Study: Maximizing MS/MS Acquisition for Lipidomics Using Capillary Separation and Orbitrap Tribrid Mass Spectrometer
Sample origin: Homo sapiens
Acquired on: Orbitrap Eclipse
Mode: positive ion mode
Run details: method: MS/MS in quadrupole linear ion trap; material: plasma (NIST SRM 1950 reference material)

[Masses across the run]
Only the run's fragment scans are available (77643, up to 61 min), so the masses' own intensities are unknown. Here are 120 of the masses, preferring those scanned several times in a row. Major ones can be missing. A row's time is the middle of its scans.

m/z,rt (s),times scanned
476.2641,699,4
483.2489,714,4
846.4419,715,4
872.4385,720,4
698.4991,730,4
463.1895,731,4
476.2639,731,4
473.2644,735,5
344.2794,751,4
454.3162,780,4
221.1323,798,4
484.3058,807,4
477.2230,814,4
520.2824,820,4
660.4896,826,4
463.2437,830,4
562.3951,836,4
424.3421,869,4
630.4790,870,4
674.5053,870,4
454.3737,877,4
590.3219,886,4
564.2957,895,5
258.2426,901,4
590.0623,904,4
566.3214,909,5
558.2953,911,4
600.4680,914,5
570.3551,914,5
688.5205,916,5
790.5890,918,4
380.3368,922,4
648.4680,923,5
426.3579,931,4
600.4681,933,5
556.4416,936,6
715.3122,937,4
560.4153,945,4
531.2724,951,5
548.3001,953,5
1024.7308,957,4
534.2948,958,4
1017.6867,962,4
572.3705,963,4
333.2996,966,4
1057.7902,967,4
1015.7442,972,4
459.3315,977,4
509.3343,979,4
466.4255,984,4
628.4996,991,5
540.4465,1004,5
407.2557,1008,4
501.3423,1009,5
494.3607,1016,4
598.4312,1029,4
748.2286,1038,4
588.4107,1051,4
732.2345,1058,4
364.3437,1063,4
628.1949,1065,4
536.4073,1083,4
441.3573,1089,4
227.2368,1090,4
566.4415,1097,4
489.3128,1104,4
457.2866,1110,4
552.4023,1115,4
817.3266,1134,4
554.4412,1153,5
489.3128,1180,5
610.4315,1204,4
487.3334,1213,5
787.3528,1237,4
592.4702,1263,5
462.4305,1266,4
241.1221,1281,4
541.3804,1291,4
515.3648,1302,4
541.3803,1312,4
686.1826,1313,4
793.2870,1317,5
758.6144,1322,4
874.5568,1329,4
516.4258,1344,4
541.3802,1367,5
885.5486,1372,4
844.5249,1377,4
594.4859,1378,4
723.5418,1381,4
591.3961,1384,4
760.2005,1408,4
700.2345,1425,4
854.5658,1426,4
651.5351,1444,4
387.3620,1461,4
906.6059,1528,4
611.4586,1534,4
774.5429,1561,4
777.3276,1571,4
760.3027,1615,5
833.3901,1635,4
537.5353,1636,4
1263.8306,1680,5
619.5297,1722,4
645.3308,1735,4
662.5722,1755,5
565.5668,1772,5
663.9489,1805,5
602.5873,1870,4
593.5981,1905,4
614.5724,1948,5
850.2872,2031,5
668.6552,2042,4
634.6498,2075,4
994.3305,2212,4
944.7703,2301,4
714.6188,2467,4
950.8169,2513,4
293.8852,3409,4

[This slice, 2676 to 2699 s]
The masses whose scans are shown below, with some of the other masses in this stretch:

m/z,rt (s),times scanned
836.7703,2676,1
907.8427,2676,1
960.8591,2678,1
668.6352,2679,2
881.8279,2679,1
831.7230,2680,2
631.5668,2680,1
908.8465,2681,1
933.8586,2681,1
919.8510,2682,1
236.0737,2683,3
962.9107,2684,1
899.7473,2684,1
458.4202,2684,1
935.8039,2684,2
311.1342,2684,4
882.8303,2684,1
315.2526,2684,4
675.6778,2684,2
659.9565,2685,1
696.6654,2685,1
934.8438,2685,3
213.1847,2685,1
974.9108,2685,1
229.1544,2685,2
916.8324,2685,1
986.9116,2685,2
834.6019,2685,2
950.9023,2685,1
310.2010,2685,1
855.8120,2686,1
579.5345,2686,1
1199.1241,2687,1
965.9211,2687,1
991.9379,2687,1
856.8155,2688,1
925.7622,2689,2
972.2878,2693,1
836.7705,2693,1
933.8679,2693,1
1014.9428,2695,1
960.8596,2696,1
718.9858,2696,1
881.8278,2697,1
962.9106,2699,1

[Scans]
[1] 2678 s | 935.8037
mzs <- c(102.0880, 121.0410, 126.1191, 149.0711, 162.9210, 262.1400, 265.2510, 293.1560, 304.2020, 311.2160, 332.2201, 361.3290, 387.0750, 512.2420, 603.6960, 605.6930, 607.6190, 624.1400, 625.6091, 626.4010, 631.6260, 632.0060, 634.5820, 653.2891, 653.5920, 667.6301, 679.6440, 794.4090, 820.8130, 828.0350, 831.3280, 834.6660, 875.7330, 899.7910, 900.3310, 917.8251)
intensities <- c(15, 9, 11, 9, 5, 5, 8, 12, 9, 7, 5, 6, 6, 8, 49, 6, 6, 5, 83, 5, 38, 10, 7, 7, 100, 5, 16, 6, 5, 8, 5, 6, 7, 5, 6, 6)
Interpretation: Best ion formula, uncertain: C59H108NaO6+. Another ion of the same compound would help confirm this.

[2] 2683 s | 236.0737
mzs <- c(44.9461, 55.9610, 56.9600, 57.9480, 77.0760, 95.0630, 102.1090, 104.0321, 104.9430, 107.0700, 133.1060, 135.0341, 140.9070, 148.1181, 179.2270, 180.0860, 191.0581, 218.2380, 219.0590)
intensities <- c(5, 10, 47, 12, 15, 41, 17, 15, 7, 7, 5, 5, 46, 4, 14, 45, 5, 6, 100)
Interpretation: Mass differences fit C5H8O4 to 104.0321.

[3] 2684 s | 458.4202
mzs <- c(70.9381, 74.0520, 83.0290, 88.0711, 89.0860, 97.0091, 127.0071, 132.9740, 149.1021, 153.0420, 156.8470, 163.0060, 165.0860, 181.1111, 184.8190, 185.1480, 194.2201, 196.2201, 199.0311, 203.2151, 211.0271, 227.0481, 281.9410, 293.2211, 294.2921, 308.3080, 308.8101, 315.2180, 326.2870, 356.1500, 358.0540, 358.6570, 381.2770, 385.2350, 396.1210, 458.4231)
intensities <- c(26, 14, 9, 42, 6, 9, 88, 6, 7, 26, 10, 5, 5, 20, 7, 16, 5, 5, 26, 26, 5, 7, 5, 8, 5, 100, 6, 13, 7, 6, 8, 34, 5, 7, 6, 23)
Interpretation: Best ion formula, uncertain: C27H56NO4+. Some main peaks are unassigned, so the spectrum may be mixed.

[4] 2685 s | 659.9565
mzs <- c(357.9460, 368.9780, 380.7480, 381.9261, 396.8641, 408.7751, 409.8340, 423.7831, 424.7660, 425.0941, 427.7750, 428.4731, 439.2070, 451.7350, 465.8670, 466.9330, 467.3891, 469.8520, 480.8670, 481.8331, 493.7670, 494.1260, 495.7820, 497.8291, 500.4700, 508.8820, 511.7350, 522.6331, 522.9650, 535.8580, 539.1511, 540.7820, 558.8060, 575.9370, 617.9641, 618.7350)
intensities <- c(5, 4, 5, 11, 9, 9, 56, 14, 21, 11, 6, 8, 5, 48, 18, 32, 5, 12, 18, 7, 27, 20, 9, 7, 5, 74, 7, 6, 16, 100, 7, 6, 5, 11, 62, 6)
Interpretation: Likely inorganic or metal-containing ion.

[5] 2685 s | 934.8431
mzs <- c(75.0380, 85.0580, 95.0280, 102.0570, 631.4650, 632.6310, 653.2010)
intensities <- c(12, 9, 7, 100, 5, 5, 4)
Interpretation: Best ion formula, uncertain: C58H112NO7+. Another ion of the same compound would help confirm this. Some main peaks are unassigned, so the spectrum may be mixed.

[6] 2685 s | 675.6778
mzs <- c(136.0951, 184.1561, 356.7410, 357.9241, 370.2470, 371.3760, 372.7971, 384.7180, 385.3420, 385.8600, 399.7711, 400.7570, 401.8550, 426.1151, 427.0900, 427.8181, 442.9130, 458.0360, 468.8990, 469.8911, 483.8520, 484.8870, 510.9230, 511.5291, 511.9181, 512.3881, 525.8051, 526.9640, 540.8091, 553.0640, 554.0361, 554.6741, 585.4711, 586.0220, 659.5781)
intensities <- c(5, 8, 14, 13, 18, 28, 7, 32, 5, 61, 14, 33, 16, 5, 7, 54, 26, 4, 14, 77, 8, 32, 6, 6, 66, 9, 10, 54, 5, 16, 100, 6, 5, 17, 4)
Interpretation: Likely inorganic or metal-containing ion.

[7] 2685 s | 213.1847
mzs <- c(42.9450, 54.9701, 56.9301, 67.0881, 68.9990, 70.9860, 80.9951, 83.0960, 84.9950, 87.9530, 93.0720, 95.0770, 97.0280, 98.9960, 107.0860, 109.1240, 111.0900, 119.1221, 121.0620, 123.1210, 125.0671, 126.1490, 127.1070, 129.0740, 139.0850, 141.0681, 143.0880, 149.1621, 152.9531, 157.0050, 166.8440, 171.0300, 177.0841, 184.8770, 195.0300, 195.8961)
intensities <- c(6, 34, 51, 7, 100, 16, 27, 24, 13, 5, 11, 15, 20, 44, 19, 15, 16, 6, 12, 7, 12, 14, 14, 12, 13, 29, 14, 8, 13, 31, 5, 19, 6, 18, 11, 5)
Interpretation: Best ion formula, uncertain: C13H25O2+. Some main peaks are unassigned, so the spectrum may be mixed.

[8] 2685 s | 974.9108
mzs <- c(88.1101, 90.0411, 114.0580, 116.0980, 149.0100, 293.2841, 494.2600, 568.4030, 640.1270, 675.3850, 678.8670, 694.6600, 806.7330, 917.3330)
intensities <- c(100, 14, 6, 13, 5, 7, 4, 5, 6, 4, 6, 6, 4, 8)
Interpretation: Best ion formula, uncertain: C62H120NO6+. Some main peaks are unassigned, so the spectrum may be mixed.

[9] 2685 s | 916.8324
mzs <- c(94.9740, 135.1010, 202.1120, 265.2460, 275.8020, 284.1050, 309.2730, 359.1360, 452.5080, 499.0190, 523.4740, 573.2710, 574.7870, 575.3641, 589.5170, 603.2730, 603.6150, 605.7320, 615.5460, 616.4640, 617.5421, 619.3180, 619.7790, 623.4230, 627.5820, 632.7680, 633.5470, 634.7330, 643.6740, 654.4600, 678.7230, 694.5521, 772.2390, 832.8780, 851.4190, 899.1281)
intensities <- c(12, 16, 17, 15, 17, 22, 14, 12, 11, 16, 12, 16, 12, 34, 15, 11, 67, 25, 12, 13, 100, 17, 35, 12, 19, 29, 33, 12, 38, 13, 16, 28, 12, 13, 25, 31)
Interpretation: Composition C58H110NO6+; not identified further.

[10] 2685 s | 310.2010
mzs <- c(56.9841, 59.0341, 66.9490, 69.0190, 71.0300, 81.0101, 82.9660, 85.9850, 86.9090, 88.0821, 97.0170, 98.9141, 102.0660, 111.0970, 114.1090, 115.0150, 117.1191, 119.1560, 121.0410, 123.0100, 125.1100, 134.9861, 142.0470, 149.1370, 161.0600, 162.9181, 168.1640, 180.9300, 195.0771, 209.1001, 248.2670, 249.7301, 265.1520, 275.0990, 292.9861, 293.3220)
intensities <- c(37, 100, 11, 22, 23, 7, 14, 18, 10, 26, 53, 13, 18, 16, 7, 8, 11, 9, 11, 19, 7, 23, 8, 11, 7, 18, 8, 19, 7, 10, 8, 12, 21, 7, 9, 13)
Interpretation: Not annotated.

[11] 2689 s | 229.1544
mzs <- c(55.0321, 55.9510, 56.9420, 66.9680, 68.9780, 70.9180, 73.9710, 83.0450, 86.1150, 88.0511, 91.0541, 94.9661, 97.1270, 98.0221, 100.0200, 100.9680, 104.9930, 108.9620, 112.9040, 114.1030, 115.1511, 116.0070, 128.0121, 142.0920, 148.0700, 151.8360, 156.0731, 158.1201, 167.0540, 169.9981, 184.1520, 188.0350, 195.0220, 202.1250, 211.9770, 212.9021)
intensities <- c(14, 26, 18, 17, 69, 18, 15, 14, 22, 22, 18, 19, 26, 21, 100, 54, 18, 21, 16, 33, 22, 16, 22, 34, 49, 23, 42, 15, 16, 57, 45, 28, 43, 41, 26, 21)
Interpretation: Best ion formula, uncertain: C11H21N2O3+. This scan alone may not settle the call. Some main peaks are unassigned, so the spectrum may be mixed.

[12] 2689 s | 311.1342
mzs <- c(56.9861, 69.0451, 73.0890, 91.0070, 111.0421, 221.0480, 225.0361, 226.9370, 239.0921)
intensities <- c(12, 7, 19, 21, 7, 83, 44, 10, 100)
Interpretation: Likely siloxane background ion. This scan alone may not settle the call.

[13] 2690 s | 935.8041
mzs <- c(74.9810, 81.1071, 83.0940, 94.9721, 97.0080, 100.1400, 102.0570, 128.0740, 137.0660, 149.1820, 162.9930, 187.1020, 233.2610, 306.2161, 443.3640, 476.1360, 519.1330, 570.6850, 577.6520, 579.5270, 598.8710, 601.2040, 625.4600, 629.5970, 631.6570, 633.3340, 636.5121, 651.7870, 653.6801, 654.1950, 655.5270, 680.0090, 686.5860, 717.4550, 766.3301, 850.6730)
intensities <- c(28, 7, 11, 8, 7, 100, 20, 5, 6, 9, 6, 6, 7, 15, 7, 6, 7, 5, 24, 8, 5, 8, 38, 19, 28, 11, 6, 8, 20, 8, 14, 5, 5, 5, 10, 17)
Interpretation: Best ion formula, uncertain: C59H108NaO6+. Another ion of the same compound would help confirm this.

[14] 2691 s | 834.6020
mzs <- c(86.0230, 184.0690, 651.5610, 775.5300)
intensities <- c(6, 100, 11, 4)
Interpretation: Composition C48H85NO8P+; not identified further.

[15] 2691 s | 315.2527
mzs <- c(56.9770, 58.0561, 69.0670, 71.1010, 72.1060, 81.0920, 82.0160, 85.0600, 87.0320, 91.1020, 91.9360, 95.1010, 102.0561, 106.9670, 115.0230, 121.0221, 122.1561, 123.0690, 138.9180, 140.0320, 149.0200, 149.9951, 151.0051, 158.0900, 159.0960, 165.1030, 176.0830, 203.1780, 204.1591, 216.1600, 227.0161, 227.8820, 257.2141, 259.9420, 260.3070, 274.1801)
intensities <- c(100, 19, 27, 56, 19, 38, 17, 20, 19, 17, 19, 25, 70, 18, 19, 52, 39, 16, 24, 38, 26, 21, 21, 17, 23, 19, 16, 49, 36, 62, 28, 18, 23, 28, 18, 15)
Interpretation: Best ion formula, uncertain: C18H35O4+. Some main peaks are unassigned, so the spectrum may be mixed.

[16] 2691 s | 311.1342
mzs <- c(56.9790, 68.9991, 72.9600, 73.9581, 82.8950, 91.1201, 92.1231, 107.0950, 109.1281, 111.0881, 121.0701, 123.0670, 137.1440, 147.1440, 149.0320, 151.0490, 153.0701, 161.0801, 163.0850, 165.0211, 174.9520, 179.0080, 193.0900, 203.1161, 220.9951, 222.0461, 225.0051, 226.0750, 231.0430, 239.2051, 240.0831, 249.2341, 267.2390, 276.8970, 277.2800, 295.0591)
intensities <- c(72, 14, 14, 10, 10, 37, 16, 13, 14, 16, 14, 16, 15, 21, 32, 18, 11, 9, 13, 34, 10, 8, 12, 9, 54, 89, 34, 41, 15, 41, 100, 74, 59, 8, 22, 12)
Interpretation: Likely siloxane background ion. This scan alone may not settle the call.

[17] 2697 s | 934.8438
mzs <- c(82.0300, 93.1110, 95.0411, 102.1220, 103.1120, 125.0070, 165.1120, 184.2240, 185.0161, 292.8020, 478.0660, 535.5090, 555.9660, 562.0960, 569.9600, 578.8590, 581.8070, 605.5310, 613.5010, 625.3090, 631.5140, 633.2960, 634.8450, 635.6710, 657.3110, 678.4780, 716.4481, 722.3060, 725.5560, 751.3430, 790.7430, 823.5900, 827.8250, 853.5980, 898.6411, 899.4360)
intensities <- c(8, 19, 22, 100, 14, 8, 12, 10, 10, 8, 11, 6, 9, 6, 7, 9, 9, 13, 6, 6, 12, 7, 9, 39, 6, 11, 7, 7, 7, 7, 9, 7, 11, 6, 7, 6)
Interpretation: Unassigned.

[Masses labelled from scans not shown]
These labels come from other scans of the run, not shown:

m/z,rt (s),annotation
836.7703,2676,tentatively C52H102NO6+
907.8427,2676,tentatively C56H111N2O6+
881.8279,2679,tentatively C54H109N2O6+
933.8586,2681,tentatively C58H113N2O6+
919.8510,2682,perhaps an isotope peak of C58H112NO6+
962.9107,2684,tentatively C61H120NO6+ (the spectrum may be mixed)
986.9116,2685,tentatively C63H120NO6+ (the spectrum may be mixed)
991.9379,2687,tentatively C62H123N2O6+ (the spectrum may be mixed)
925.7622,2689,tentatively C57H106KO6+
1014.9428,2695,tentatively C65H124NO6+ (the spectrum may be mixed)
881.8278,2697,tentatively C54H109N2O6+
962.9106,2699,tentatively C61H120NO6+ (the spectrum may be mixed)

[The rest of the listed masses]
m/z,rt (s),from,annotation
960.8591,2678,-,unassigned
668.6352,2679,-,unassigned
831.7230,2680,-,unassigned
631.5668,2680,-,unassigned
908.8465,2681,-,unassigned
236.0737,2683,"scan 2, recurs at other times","unassigned (perhaps background, or a peak's tail)"
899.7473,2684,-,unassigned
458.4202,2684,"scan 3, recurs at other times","tentatively C27H56NO4+ (the spectrum may be mixed) (perhaps background, or a peak's tail)"
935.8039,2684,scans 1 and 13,tentatively C59H108NaO6+
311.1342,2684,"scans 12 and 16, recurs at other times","probably a siloxane background ion (perhaps background, or a peak's tail)"
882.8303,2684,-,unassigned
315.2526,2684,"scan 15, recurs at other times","tentatively C18H35O4+ (the spectrum may be mixed) (perhaps background, or a peak's tail)"
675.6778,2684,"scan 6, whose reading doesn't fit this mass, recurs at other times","unassigned (perhaps background, or a peak's tail)"
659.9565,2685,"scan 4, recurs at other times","probably an inorganic or metal-containing ion (perhaps background, or a peak's tail)"
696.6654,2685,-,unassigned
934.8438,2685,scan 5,tentatively C58H112NO7+ (the spectrum may be mixed)
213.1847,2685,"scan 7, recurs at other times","tentatively C13H25O2+ (the spectrum may be mixed) (perhaps background, or a peak's tail)"
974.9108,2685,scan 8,tentatively C62H120NO6+ (the spectrum may be mixed)
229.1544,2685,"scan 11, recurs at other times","tentatively C11H21N2O3+ (the spectrum may be mixed) (perhaps background, or a peak's tail)"
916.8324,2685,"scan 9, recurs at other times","probably C58H110NO6+ (perhaps background, or a peak's tail)"
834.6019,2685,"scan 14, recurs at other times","probably C48H85NO8P+ (perhaps background, or a peak's tail)"
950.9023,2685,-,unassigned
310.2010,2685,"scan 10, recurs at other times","unassigned (perhaps background, or a peak's tail)"
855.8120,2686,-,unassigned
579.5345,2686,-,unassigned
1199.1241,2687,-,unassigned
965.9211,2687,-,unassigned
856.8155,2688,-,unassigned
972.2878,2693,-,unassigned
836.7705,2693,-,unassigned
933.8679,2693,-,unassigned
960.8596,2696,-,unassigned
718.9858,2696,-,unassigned